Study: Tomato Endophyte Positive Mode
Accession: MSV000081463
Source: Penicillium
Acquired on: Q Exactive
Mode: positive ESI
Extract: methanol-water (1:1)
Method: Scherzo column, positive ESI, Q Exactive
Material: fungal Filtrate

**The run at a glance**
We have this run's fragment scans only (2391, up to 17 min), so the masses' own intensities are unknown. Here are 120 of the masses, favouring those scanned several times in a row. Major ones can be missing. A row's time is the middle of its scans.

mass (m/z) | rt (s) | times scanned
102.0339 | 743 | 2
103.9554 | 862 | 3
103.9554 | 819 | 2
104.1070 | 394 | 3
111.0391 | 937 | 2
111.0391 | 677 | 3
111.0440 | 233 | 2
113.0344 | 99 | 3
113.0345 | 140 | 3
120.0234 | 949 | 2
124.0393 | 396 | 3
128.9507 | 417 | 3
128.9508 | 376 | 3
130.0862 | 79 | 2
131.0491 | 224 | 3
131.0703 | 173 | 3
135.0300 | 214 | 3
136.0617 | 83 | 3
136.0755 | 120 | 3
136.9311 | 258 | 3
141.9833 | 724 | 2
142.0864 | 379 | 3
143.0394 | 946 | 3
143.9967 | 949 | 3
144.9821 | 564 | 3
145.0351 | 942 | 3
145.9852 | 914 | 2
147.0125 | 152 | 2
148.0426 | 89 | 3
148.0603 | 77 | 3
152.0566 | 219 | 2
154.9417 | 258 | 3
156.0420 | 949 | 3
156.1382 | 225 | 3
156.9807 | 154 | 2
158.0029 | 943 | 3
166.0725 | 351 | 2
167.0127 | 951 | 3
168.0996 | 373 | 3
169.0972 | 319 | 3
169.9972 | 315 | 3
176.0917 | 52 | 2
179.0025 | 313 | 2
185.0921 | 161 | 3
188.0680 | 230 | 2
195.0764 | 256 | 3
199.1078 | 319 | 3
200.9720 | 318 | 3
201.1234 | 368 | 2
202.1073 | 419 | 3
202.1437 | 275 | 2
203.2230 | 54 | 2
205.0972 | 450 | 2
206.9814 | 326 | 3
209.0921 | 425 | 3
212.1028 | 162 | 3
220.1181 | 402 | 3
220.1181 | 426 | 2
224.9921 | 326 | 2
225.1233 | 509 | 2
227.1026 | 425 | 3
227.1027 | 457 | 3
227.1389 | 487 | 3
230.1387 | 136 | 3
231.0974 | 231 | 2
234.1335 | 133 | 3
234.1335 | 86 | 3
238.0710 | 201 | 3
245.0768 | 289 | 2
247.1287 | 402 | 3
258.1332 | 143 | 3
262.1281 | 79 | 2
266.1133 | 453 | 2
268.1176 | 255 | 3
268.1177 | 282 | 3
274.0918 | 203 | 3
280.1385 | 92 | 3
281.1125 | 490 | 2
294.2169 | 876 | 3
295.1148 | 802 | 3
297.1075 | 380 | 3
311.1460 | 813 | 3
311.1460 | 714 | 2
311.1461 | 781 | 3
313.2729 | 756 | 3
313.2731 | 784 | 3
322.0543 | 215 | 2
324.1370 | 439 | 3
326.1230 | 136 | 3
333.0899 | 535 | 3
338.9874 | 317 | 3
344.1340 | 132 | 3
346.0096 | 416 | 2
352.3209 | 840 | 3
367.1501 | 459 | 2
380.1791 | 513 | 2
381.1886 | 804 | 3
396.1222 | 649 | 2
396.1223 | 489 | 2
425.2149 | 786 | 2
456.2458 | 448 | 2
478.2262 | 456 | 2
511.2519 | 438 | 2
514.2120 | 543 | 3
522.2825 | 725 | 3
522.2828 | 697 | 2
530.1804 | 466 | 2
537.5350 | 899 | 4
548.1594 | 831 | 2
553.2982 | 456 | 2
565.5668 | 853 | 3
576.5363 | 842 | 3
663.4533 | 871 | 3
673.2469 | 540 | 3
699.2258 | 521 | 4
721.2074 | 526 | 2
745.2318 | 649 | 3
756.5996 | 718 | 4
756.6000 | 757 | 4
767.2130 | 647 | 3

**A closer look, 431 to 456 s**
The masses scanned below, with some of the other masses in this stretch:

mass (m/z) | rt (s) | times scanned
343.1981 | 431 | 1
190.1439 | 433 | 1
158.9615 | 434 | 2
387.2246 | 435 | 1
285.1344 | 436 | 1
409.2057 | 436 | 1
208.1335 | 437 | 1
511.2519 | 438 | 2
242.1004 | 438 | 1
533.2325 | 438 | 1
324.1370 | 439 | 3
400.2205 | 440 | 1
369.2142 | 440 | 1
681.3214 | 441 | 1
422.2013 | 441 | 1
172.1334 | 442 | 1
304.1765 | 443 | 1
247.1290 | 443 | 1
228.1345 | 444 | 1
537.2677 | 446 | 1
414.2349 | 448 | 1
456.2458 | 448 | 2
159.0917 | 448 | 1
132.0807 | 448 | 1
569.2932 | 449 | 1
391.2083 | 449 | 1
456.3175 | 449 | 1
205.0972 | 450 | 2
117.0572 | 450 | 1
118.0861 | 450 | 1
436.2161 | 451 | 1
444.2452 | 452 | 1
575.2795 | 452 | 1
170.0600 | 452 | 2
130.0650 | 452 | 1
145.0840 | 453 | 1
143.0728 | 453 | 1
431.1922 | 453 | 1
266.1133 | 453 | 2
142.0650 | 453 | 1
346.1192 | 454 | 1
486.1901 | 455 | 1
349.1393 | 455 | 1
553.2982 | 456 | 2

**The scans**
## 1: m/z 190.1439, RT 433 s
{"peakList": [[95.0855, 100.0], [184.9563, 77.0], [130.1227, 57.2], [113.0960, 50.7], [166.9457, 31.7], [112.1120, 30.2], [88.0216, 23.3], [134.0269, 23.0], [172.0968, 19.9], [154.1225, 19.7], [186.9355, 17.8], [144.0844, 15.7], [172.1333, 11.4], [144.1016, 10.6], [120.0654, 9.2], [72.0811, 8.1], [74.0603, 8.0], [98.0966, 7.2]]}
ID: C9H20NO3+; most likely C9H19NO3 as [M+H]+. No structure assigned. Estimated probability 0.83.
Peak assignments: 172.1333 C9H18NO2+ loss of H2O; 154.1225 C9H16NO+ loss of 2 H2O; 144.1016 C7H14NO2+ loss of C2H6O; 130.1227 C7H16NO+ loss of C2H4O2; 120.0654 C4H10NO3+ loss of C5H10; 113.0960 C7H13O+ loss of C2H7NO2; 112.1120 C7H14N+ loss of C2H6O3; 98.0966 C6H12N+ loss of C3H8O3; 95.0855 C7H11+; 74.0603 C3H8NO+ loss of C6H12O2; 72.0811 C4H10N+ loss of C5H10O3

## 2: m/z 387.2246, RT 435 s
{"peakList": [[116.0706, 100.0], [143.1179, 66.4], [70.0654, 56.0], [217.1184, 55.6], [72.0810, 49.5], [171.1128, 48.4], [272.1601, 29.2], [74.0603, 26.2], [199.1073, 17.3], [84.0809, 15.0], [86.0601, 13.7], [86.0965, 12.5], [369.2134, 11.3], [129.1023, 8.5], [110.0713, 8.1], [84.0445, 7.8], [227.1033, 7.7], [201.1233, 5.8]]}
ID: C17H31N4O6+; most likely C17H30N4O6 as [M+H]+. No structure assigned. Estimated probability 0.92. Likely class: Polypeptides.
Structure candidates for C17H30N4O6 [M+H]+, most likely first: CCC(C)C(NC(=O)CN)C(=O)N1CCCC1C(=O)NC(C(=O)O)C(C)O (in silico), p=7%; CC(C)CC(NC(=O)CN)C(=O)N1CCCC1C(=O)NC(C(=O)O)C(C)O (in silico), p=3%; not listed, p=90%
Peak assignments: 369.2134 C17H29N4O5+ loss of H2O; 272.1601 C12H22N3O4+ loss of C5H9NO2; 227.1033 C10H15N2O4+ loss of C7H16N2O2; 217.1184 C9H17N2O4+ loss of C8H14N2O2; 201.1233 C9H17N2O3+ loss of C8H14N2O3; 199.1073 C9H15N2O3+ loss of C8H16N2O3; 171.1128 C8H15N2O2+; 143.1179 C7H15N2O+; 129.1023 C6H13N2O+; 116.0706 C5H10NO2+; 110.0713 C5H8N3+; 86.0965 C5H12N+; 86.0601 C4H8NO+; 84.0809 C5H10N+; 84.0445 C4H6NO+; 74.0603 C3H8NO+; 72.0810 C4H10N+; 70.0654 C4H8N+

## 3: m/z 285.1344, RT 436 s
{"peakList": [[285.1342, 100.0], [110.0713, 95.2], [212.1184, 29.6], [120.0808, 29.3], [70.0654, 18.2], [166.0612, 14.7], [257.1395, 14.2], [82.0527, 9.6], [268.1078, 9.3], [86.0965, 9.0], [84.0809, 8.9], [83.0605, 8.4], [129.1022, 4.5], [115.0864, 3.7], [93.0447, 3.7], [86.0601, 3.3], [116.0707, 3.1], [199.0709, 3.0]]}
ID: Tentatively CYCLO(-HIS-PHE), O=C1NC(Cc2cnc[nH]2)C(=O)NC1Cc1ccccc1 or a related isomer (C15H16N4O2, [M+H]+). Estimated probability 0.66. Likely class: Carboxylic acids and derivatives.
Peak assignments: 285.1342 C15H17N4O2+ precursor; 268.1078 C15H14N3O2+ loss of NH3; 257.1395 C14H17N4O+ loss of CO; 212.1184 C13H14N3+ loss of C2H3NO2; 166.0612 C7H8N3O2+ loss of C8H9N; 120.0808 C8H10N+ loss of C7H7N3O2; 110.0713 C5H8N3+ loss of C10H9NO2; 86.0965 C5H12N+ loss of C10H5N3O2; 84.0809 C5H10N+; 83.0605 C4H7N2+; 70.0654 C4H8N+

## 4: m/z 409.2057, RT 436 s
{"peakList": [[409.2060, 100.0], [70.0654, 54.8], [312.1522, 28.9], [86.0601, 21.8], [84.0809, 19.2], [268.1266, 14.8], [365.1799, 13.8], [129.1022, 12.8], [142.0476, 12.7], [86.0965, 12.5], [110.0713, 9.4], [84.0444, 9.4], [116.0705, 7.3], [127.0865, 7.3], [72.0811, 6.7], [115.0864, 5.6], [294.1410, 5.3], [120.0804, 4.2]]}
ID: Comes out with scan 2, and together they fit one molecule, C17H30N4O6, as [M+H]+ there and [M+Na]+ here. So this ion is probably C17H30N4NaO6+.
Peak assignments: 409.2060 C17H30N4NaO6+ precursor; 365.1799 C15H26N4NaO5+ loss of C2H4O; 312.1522 C12H23N3NaO5+ loss of C5H7NO; 268.1266 C10H19N3NaO4+ loss of C7H11NO2; 142.0476 C4H9NNaO3+; 129.1022 C6H13N2O+; 127.0865 C6H11N2O+; 120.0804 C8H10N+; 116.0705 C5H10NO2+; 115.0864 C5H11N2O+; 110.0713 C5H8N3+; 86.0965 C5H12N+; 86.0601 C4H8NO+; 84.0809 C5H10N+; 84.0444 C4H6NO+; 72.0811 C4H10N+; 70.0654 C4H8N+

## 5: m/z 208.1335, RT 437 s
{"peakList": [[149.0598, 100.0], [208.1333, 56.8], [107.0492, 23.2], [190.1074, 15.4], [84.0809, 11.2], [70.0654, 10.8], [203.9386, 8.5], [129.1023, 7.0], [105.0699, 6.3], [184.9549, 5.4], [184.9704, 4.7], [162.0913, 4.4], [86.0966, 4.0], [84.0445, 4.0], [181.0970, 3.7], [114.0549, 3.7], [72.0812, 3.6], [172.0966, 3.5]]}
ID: The ion is C12H18NO2+. Estimated probability 0.99.
Structure candidates, most likely first: C[N+](C)(C)Cc1ccc(CC(=O)O)cc1 as [M]+ (in silico), p=10%; Phenylalanine betaine, C[N+](C)(C)C(Cc1ccccc1)C(=O)[O-] as [M]+, p=5%; not listed, p=85%
Peak assignments: 208.1333 C12H18NO2+ precursor; 162.0913 C10H12NO+ loss of C2H6O; 149.0598 C9H9O2+ loss of C3H9N; 107.0492 C7H7O+ loss of C5H11NO; 105.0699 C8H9+ loss of C4H9NO2; 86.0966 C5H12N+ loss of C7H6O2; 84.0809 C5H10N+ loss of C7H8O2; 84.0445 C4H6NO+ loss of C8H12O; 70.0654 C4H8N+ loss of C8H10O2

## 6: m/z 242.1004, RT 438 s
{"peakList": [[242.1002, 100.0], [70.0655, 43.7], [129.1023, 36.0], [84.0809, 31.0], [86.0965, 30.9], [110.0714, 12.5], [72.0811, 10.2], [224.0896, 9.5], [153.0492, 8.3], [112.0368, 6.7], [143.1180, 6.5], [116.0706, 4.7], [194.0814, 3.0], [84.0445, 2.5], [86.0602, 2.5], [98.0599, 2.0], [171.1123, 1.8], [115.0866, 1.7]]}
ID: Tentatively pantothenic acid, CC(C)(CO)C(O)C(=O)NCCC(=O)O (C9H17NO5, [M+Na]+). Estimated probability 0.62.
Structure candidates for C9H17NO5 [M+Na]+, most likely first: pantothenic acid, CC(C)(CO)C(O)C(=O)NCCC(=O)O, p=62%; not listed, p=38%
Peak assignments: 242.1002 C9H17NNaO5+ precursor; 224.0896 C9H15NNaO4+ loss of H2O; 116.0706 C5H10NO2+ loss of C4H7NaO3; 112.0368 C3H7NNaO2+ loss of C6H10O3; 98.0599 C5H8NO+ loss of C4H9NaO4; 86.0965 C5H12N+ loss of C4H5NaO5; 86.0602 C4H8NO+ loss of C5H9NaO4; 84.0809 C5H10N+ loss of C4H7NaO5; 84.0445 C4H6NO+ loss of C5H11NaO4; 72.0811 C4H10N+ loss of C5H7NaO5; 70.0655 C4H8N+ loss of C5H9NaO5

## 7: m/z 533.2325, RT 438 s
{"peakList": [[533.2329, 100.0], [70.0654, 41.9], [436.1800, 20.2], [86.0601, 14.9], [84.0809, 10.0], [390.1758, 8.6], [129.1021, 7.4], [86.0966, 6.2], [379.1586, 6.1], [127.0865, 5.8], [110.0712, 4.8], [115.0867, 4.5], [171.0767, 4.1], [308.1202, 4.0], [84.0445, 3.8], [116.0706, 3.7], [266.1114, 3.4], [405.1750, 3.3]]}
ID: Low-mass fragments fit 171.0767 C7H11N2O3+, 129.1021 C6H13N2O+, 127.0865 C6H11N2O+, 116.0706 C5H10NO2+, 115.0867 C5H11N2O+, 110.0712 C5H8N3+, 86.0966 C5H12N+, 86.0601 C4H8NO+, 84.0809 C5H10N+, 84.0445 C4H6NO+, 70.0654 C4H8N+. Possible markers: 84.0809 (lysine or pipecolate immonium), 70.0654 (proline immonium).

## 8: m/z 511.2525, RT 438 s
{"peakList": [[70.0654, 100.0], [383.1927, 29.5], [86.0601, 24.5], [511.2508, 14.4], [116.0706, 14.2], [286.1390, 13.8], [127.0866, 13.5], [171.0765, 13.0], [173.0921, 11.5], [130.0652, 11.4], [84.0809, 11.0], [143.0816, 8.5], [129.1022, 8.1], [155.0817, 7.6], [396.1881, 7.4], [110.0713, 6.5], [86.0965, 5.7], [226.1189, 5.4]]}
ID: Formula candidates: C25H36N4NaO6+ 0.08. Low-mass fragments fit 173.0921 C7H13N2O3+, 171.0765 C7H11N2O3+, 155.0817 C7H11N2O2+, 143.0816 C6H11N2O2+, 130.0652 C9H8N+, 129.1022 C6H13N2O+, 127.0866 C6H11N2O+, 116.0706 C5H10NO2+, 110.0713 C5H8N3+, 86.0965 C5H12N+, 86.0601 C4H8NO+, 84.0809 C5H10N+, 70.0654 C4H8N+. Possible markers: 70.0654 (proline immonium).

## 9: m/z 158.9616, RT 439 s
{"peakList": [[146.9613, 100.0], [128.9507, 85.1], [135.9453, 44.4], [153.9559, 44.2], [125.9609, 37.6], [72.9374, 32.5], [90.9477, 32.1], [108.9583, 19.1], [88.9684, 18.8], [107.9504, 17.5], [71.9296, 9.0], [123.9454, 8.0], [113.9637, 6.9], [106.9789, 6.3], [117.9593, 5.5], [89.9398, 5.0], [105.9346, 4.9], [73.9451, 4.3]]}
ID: Likely salt cluster ion. Estimated probability 0.80.

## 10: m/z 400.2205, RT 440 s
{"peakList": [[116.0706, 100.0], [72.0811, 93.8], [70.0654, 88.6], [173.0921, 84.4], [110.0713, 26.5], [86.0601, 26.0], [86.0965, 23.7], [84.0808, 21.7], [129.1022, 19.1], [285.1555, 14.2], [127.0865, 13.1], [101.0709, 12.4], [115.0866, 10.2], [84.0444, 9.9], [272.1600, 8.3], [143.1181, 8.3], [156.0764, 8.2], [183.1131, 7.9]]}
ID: C17H30N5O6+; most likely C17H29N5O6 as [M+H]+. No structure assigned. Estimated probability 0.89. Likely class: Polypeptides.
Peak assignments: 285.1555 C12H21N4O4+ loss of C5H9NO2; 272.1600 C12H22N3O4+ loss of C5H8N2O2; 183.1131 C9H15N2O2+; 173.0921 C7H13N2O3+; 156.0764 C6H10N3O2+; 143.1181 C7H15N2O+; 129.1022 C6H13N2O+; 127.0865 C6H11N2O+; 116.0706 C5H10NO2+; 115.0866 C5H11N2O+; 110.0713 C5H8N3+; 101.0709 C4H9N2O+; 86.0965 C5H12N+; 86.0601 C4H8NO+; 84.0808 C5H10N+; 84.0444 C4H6NO+; 72.0811 C4H10N+; 70.0654 C4H8N+

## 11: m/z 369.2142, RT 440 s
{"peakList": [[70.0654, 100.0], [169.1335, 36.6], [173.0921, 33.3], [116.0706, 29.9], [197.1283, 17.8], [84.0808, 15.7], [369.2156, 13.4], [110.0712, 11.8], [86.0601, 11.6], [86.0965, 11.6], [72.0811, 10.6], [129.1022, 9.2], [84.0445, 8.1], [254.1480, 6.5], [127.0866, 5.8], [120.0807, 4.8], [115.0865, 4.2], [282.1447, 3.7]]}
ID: Likely Pro-Val-Gly-Pro, CC(C)C(NC(=O)C1CCCN1)C(=O)NCC(=O)N1CCCC1C(=O)O or a close isomer (C17H28N4O5, [M+H]+). Estimated probability 0.71. Likely class: Polypeptides.
Peak assignments: 369.2156 C17H29N4O5+ precursor; 197.1283 C10H17N2O2+ loss of C7H12N2O3; 173.0921 C7H13N2O3+ loss of C10H16N2O2; 169.1335 C9H17N2O+; 129.1022 C6H13N2O+; 127.0866 C6H11N2O+; 120.0807 C8H10N+; 116.0706 C5H10NO2+; 115.0865 C5H11N2O+; 110.0712 C5H8N3+; 86.0965 C5H12N+; 86.0601 C4H8NO+; 84.0808 C5H10N+; 84.0445 C4H6NO+; 72.0811 C4H10N+; 70.0654 C4H8N+

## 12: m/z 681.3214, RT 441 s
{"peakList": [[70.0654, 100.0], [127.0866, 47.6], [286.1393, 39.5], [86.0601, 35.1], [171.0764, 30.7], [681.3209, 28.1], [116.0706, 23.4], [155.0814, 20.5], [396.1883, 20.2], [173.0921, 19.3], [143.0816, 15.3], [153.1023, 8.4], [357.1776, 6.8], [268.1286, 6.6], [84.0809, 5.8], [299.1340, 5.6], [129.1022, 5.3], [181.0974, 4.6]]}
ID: Low-mass fragments fit 173.0921 C7H13N2O3+, 171.0764 C7H11N2O3+, 155.0814 C7H11N2O2+, 153.1023 C8H13N2O+, 143.0816 C6H11N2O2+, 129.1022 C6H13N2O+, 127.0866 C6H11N2O+, 116.0706 C5H10NO2+, 86.0601 C4H8NO+, 84.0809 C5H10N+, 70.0654 C4H8N+. Possible markers: 70.0654 (proline immonium).

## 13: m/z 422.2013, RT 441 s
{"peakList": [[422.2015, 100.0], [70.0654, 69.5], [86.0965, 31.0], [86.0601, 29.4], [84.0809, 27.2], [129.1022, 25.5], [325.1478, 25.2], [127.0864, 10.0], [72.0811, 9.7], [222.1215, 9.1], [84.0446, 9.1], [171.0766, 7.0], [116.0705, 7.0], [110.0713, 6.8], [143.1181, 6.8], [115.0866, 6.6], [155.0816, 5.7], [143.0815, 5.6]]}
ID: Appears at about the same time as scan 10, and together they fit one molecule, C17H29N5O6, as [M+H]+ there and [M+Na]+ here. The ion is then C17H29N5NaO6+.
Peak assignments: 422.2015 C17H29N5NaO6+ precursor; 325.1478 C12H22N4NaO5+ loss of C5H7NO; 222.1215 C9H17N3NaO2+; 171.0766 C7H11N2O3+; 155.0816 C7H11N2O2+; 143.1181 C7H15N2O+; 143.0815 C6H11N2O2+; 129.1022 C6H13N2O+; 127.0864 C6H11N2O+; 116.0705 C5H10NO2+; 115.0866 C5H11N2O+; 110.0713 C5H8N3+; 86.0965 C5H12N+; 86.0601 C4H8NO+; 84.0809 C5H10N+; 84.0446 C4H6NO+; 72.0811 C4H10N+; 70.0654 C4H8N+

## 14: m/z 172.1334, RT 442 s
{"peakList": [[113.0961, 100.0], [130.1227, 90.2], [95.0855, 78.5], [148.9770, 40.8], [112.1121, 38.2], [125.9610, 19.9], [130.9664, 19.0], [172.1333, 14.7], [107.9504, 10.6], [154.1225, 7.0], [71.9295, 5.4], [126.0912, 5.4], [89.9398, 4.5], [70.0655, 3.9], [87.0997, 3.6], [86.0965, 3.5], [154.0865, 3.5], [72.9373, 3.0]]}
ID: The ion is C9H18NO2+. Estimated probability 1.00.
Peak assignments: 172.1333 C9H18NO2+ precursor; 154.1225 C9H16NO+ loss of H2O; 130.1227 C7H16NO+ loss of C2H2O; 126.0912 C7H12NO+ loss of C2H6O; 113.0961 C7H13O+ loss of C2H5NO; 112.1121 C7H14N+ loss of C2H4O2; 95.0855 C7H11+ loss of C2H7NO2

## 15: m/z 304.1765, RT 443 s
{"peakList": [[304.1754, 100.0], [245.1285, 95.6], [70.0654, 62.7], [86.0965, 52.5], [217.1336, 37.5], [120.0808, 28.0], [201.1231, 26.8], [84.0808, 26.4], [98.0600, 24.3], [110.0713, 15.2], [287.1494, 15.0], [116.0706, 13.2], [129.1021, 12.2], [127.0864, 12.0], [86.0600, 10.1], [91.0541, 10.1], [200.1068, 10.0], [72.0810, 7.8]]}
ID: Tentatively N=C(N)NCCCC1NC(=O)C(Cc2ccccc2)NC1=O or a related isomer (C15H21N5O2, [M+H]+). Estimated probability 0.52. Likely class: Carboxylic acids and derivatives.
Peak assignments: 304.1754 C15H22N5O2+ precursor; 287.1494 C15H19N4O2+ loss of NH3; 245.1285 C14H17N2O2+ loss of CH5N3; 217.1336 C13H17N2O+ loss of C2H5N3O; 200.1068 C13H14NO+ loss of C2H8N4O; 129.1021 C6H13N2O+ loss of C9H9N3O; 127.0864 C6H11N2O+ loss of C9H11N3O; 120.0808 C8H10N+ loss of C7H12N4O2; 116.0706 C5H10NO2+ loss of C10H12N4; 110.0713 C5H8N3+ loss of C10H14N2O2; 98.0600 C5H8NO+; 91.0541 C7H7+; 86.0965 C5H12N+; 86.0600 C4H8NO+; 84.0808 C5H10N+; 72.0810 C4H10N+; 70.0654 C4H8N+

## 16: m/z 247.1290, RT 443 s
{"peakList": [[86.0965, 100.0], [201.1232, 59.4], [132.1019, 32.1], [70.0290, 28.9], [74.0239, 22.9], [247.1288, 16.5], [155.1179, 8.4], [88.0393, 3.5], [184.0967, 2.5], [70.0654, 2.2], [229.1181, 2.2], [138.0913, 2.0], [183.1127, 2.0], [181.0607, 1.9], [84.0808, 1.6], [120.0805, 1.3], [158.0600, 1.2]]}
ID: C10H19N2O5+; most likely C10H18N2O5 as [M+H]+. No structure assigned. Estimated probability 0.99.
Structure candidates for C10H18N2O5 [M+H]+, most likely first: beta-Aspartylleucine, CC(C)CC(NC(=O)CC(N)C(=O)O)C(=O)O, p=43%; Asp-Ile, CCC(C)C(NC(=O)C(N)CC(=O)O)C(=O)O, p=3%; not listed, p=54%
Peak assignments: 247.1288 C10H19N2O5+ precursor; 201.1232 C9H17N2O3+ loss of CH2O2; 155.1179 C8H15N2O+ loss of C2H4O4; 132.1019 C6H14NO2+ loss of C4H5NO3; 86.0965 C5H12N+ loss of C5H7NO5; 74.0239 C2H4NO2+ loss of C8H15NO3; 70.0290 C3H4NO+ loss of C7H15NO4

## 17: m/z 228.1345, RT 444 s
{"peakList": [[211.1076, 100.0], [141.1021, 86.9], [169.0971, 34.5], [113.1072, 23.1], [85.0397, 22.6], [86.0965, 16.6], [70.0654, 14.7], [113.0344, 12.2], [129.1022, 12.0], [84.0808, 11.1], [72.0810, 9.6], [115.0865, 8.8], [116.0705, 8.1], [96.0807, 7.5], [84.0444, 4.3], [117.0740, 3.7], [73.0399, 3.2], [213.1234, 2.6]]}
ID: C10H18N3O3+; most likely C10H17N3O3 as [M+H]+. No structure assigned. Estimated probability 0.89. Likely class: Carboxylic acids and derivatives.
Structure candidates for C10H17N3O3 [M+H]+, most likely first: Cordycedipeptide A, CCC(C)C1NC(=O)C(CC(N)=O)NC1=O, p=39%; CC(C)CC1NC(=O)C(CC(N)=O)NC1=O, p=20%; not listed, p=41%
Peak assignments: 211.1076 C10H15N2O3+ loss of NH3; 169.0971 C8H13N2O2+ loss of C2H5NO; 141.1021 C7H13N2O+ loss of C3H5NO2; 129.1022 C6H13N2O+ loss of C4H5NO2; 116.0705 C5H10NO2+ loss of C5H8N2O; 115.0865 C5H11N2O+ loss of C5H7NO2; 113.1072 C6H13N2+ loss of C4H5NO3; 113.0344 C4H5N2O2+ loss of C6H13NO; 96.0807 C6H10N+ loss of C4H8N2O3; 86.0965 C5H12N+ loss of C5H6N2O3; 85.0397 C3H5N2O+ loss of C7H13NO2; 84.0808 C5H10N+ loss of C5H8N2O3; 84.0444 C4H6NO+ loss of C6H12N2O2; 72.0810 C4H10N+ loss of C6H8N2O3; 70.0654 C4H8N+ loss of C6H10N2O3

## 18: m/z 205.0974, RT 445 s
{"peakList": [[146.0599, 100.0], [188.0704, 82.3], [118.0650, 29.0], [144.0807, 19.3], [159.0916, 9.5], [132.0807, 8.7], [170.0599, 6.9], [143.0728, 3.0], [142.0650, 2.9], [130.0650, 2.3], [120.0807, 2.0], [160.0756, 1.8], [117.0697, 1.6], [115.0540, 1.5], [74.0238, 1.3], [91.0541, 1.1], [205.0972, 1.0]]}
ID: [M+H]+ of Tryptophan (C11H12N2O2); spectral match. NC(Cc1c[nH]c2ccccc12)C(=O)O. Belongs to Indoles and derivatives.
Peak assignments: 205.0972 C11H13N2O2+ precursor; 188.0704 C11H10NO2+ loss of NH3; 170.0599 C11H8NO+ loss of H2O + NH3; 160.0756 C10H10NO+ loss of CH3NO; 159.0916 C10H11N2+ tryptophan immonium; 146.0599 C9H8NO+ loss of C2H5NO; 144.0807 C10H10N+ loss of CH3NO2; 142.0650 C10H8N+ loss of CH5NO2; 132.0807 C9H10N+ (*Cc1c[nH]c2ccccc12); 130.0650 C9H8N+ indolylmethyl (quinolinium); 118.0650 C8H8N+ (*c1c[nH]c2ccccc12); 117.0697 C9H9+ loss of C2H4N2O2; 115.0540 C9H7+ loss of C2H6N2O2; 91.0541 C7H7+ loss of C4H6N2O2; 74.0238 C2H4NO2+ loss of C9H9N

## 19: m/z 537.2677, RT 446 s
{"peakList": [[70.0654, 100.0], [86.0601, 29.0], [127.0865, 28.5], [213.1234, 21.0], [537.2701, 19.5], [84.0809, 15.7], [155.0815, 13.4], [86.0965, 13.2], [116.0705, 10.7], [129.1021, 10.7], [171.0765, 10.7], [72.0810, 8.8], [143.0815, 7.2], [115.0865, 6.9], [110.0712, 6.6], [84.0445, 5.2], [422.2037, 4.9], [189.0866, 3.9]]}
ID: Low-mass fragments fit 171.0765 C7H11N2O3+, 155.0815 C7H11N2O2+, 143.0815 C6H11N2O2+, 129.1021 C6H13N2O+, 127.0865 C6H11N2O+, 116.0705 C5H10NO2+, 115.0865 C5H11N2O+, 110.0712 C5H8N3+, 86.0965 C5H12N+, 86.0601 C4H8NO+, 84.0809 C5H10N+, 84.0445 C4H6NO+, 72.0810 C4H10N+, 70.0654 C4H8N+. Possible markers: 84.0809 (lysine or pipecolate immonium), 70.0654 (proline immonium).

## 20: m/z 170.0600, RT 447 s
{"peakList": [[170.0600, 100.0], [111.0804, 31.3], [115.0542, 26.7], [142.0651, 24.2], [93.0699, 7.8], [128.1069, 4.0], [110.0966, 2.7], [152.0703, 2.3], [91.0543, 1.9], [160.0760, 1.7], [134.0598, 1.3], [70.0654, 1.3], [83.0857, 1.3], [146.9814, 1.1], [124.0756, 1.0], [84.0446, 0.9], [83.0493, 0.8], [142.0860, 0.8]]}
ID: C11H8NO+; most likely C11H7NO as [M+H]+. No structure assigned. Estimated probability 0.93.
Peak assignments: 170.0600 C11H8NO+ precursor; 142.0651 C10H8N+ loss of CO; 115.0542 C9H7+ loss of C2HNO

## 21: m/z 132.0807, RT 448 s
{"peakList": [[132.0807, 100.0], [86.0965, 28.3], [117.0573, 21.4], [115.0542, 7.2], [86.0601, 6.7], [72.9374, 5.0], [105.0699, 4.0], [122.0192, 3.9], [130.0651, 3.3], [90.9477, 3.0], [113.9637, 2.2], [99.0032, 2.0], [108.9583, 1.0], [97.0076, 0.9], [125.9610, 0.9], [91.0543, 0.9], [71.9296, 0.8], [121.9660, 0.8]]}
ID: The ion is C9H10N+.

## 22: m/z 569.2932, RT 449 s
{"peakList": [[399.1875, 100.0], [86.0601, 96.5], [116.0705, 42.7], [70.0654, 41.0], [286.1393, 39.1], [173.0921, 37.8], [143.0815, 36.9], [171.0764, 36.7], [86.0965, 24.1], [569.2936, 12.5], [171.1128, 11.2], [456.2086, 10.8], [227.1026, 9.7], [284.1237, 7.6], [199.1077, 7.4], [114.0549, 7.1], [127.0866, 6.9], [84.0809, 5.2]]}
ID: Ion formula probably C25H41N6O9+. Estimated probability 0.69.
Peak assignments: 569.2936 C25H41N6O9+ precursor; 456.2086 C19H30N5O8+ loss of C6H11NO; 399.1875 C17H27N4O7+ loss of C8H14N2O2; 286.1393 C12H20N3O5+; 284.1237 C12H18N3O5+; 227.1026 C10H15N2O4+; 199.1077 C9H15N2O3+; 173.0921 C7H13N2O3+; 171.1128 C8H15N2O2+; 171.0764 C7H11N2O3+; 143.0815 C6H11N2O2+; 127.0866 C6H11N2O+; 116.0705 C5H10NO2+; 114.0549 C5H8NO2+; 86.0965 C5H12N+; 86.0601 C4H8NO+; 84.0809 C5H10N+; 70.0654 C4H8N+

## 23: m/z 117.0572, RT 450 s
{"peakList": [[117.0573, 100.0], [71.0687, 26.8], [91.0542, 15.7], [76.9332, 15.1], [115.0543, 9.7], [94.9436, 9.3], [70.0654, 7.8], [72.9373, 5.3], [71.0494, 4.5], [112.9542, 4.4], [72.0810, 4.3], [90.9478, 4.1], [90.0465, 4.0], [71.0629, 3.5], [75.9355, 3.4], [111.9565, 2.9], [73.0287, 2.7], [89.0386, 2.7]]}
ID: Precursor loses HCN to 90.0465. Low-mass fragments fit 89.0386 C7H5+.

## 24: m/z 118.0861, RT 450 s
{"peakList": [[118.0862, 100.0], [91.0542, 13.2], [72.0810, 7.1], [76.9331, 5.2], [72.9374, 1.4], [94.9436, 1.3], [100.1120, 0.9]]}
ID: Ion formula probably C5H12NO2+. This scan alone may not settle the call.

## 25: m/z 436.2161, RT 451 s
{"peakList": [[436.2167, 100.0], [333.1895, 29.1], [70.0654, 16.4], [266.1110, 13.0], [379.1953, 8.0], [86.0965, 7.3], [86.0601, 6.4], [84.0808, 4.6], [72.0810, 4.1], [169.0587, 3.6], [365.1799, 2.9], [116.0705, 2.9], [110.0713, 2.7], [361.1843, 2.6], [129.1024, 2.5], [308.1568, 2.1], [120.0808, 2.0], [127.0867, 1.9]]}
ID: Ion formula probably C18H31N5NaO6+. Estimated probability 0.80.
Peak assignments: 436.2167 C18H31N5NaO6+ precursor; 379.1953 C16H28N4NaO5+ loss of C2H3NO; 365.1799 C15H26N4NaO5+ loss of C3H5NO; 361.1843 C16H26N4NaO4+ loss of C2H5NO2; 333.1895 C15H26N4NaO3+ loss of C3H5NO3; 308.1568 C10H22N5O6+ loss of C8H9Na; 266.1110 C10H17N3NaO4+ loss of C8H14N2O2; 169.0587 C5H10N2NaO3+; 129.1024 C6H13N2O+; 127.0867 C6H11N2O+; 120.0808 C8H10N+; 116.0705 C5H10NO2+; 110.0713 C5H8N3+; 86.0965 C5H12N+; 86.0601 C4H8NO+; 84.0808 C5H10N+; 72.0810 C4H10N+; 70.0654 C4H8N+

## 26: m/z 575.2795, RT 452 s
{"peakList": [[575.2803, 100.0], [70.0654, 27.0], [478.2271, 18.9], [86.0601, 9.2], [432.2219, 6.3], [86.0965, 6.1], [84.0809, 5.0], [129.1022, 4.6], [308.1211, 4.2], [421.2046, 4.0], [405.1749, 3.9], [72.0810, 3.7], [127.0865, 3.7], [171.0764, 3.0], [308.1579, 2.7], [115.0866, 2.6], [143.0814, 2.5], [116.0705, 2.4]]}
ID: Formula candidates: C26H43N2O12+ 0.11; C25H40N6NaO8+ 0.09. Low-mass fragments fit 171.0764 C7H11N2O3+, 143.0814 C6H11N2O2+, 129.1022 C6H13N2O+, 127.0865 C6H11N2O+, 116.0705 C5H10NO2+, 115.0866 C5H11N2O+, 86.0965 C5H12N+, 86.0601 C4H8NO+, 84.0809 C5H10N+, 72.0810 C4H10N+, 70.0654 C4H8N+. Possible markers: 86.0965 (leucine or isoleucine immonium), 84.0809 (lysine or pipecolate immonium), 70.0654 (proline immonium).

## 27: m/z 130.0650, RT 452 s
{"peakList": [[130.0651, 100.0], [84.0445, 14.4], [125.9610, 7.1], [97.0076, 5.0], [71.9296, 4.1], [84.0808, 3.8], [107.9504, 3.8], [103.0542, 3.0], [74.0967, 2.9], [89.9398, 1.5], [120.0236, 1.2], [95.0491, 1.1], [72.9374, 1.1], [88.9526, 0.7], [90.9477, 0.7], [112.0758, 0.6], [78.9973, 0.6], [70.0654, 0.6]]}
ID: The ion is C9H8N+. This scan alone may not settle the call.

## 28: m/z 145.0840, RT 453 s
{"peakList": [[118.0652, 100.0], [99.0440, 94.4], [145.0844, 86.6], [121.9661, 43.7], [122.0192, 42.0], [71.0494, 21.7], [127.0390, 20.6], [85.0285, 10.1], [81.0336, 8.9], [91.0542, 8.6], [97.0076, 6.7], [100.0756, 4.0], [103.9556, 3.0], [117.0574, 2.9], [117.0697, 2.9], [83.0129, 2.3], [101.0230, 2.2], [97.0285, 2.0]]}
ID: Ion formula probably C10H10N+. The selected precursor is its M+1 isotope peak.

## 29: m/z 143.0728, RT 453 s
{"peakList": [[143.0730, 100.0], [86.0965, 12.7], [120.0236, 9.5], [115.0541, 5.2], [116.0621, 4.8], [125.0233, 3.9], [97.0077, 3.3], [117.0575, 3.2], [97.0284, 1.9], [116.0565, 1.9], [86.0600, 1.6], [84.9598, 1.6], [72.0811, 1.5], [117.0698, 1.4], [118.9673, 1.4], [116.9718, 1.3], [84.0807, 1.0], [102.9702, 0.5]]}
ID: Precursor loses HCN to 116.0621. Low-mass fragments fit 115.0541 C9H7+.

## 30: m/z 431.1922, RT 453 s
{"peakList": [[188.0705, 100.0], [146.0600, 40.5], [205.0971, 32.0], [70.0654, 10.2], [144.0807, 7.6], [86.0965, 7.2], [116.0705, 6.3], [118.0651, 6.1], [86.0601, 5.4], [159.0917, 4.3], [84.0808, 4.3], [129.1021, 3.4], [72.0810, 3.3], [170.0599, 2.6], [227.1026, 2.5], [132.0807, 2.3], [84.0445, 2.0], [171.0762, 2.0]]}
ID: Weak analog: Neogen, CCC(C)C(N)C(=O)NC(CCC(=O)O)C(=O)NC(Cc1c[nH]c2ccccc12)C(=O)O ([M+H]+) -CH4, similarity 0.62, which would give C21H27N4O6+. Formula candidates: C21H27N4O6+ 0.60. Top candidate: [M+H]+ of C21H26N4O6. If C21H27N4O6+: assigned product ions: 205.0971 C11H13N2O2+, 188.0705 C11H10NO2+, 159.0917 C10H11N2+, 146.0600 C9H8NO+, 144.0807 C10H10N+, 118.0651 C8H8N+, 116.0705 C5H10NO2+, 86.0965 C5H12N+, 86.0601 C4H8NO+, 84.0808 C5H10N+, 70.0654 C4H8N+.

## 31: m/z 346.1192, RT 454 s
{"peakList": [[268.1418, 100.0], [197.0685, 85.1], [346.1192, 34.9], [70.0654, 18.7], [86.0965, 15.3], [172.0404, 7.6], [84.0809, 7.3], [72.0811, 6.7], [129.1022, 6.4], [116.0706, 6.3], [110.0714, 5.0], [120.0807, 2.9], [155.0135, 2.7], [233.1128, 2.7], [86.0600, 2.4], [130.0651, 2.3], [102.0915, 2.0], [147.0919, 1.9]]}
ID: Tentatively CC1(C)SC(CNC(=O)C(N)c2ccccc2)NC1C(=O)O (C15H21N3O3S, [M+Na]+). Estimated probability 0.65. Likely class: Carboxylic acids and derivatives. This ion alone may not settle the call.
Peak assignments: 346.1192 C15H21N3NaO3S+ precursor; 268.1418 C14H19N3NaO+ loss of CH2O2S; 197.0685 C10H10N2NaO+ loss of C5H11NO2S; 172.0404 C5H11NNaO2S+ loss of C10H10N2O; 129.1022 C6H13N2O+; 116.0706 C5H10NO2+; 110.0714 C5H8N3+; 86.0965 C5H12N+; 84.0809 C5H10N+; 72.0811 C4H10N+; 70.0654 C4H8N+

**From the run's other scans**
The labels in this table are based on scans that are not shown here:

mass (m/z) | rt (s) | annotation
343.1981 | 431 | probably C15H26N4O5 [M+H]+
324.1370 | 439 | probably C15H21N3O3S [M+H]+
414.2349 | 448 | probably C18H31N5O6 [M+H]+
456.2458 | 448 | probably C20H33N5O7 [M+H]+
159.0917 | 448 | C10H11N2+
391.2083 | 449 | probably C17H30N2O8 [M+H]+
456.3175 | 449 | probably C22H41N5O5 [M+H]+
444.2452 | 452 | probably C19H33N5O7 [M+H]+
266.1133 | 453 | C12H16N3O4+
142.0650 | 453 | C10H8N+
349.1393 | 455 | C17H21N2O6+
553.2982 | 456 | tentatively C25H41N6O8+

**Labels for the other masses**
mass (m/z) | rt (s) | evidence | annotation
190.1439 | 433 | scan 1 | probably C9H19NO3 [M+H]+
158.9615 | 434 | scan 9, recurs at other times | probably a salt cluster ion (perhaps background, or a peak's tail)
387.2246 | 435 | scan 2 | probably C17H30N4O6 [M+H]+
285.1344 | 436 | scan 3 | tentatively CYCLO(-HIS-PHE) or an isomer, C15H16N4O2 [M+H]+
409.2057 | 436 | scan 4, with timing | probably [M+Na]+ of the molecule that gives 387.2246 (C17H30N4O6)
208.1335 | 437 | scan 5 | C12H18NO2+
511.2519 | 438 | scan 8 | no label
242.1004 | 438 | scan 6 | tentatively pantothenic acid, C9H17NO5 [M+Na]+
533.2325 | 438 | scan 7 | no label
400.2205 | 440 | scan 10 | probably C17H29N5O6 [M+H]+
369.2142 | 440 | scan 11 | likely Pro-Val-Gly-Pro or an isomer, C17H28N4O5 [M+H]+
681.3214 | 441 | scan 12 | no label
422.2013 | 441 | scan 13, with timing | probably [M+Na]+ of the molecule that gives 400.2205 (C17H29N5O6)
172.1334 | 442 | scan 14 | C9H18NO2+
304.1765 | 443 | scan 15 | tentatively N=C(N)NCCCC1NC(=O)C(Cc2ccccc2)NC1=O or an isomer, C15H21N5O2 [M+H]+
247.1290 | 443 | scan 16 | probably C10H18N2O5 [M+H]+
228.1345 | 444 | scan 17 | probably C10H17N3O3 [M+H]+
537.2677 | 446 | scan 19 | no label
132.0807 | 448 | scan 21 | probably C9H10N+
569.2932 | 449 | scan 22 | tentatively C25H41N6O9+
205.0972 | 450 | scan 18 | putatively Tryptophan, C11H12N2O2 [M+H]+
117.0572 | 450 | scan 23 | no label
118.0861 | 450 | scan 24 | tentatively C5H12NO2+
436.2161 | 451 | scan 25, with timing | probably [M+Na]+ of the molecule that gives 414.2349 (C18H31N5O6)
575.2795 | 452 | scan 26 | no label
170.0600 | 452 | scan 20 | probably C11H7NO [M+H]+
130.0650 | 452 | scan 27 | probably C9H8N+
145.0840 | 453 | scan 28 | perhaps an isotope peak of C10H10N+
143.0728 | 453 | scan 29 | no label
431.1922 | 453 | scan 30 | no label
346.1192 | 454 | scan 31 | tentatively CC1(C)SC(CNC(=O)C(N)c2ccccc2)NC1C(=O)O, C15H21N3O3S [M+Na]+
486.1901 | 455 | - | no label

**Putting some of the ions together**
- At 435 s, 2 masses probably come from one molecule, C17H30N4O6: 387.2246 [M+H]+ and 409.2057 [M+Na]+.
- At 440 s, 2 masses probably come from one molecule, C17H29N5O6: 400.2205 [M+H]+ and 422.2013 [M+Na]+.
- At 448 s, 2 masses probably come from one molecule, C18H31N5O6: 414.2349 [M+H]+ and 436.2161 [M+Na]+.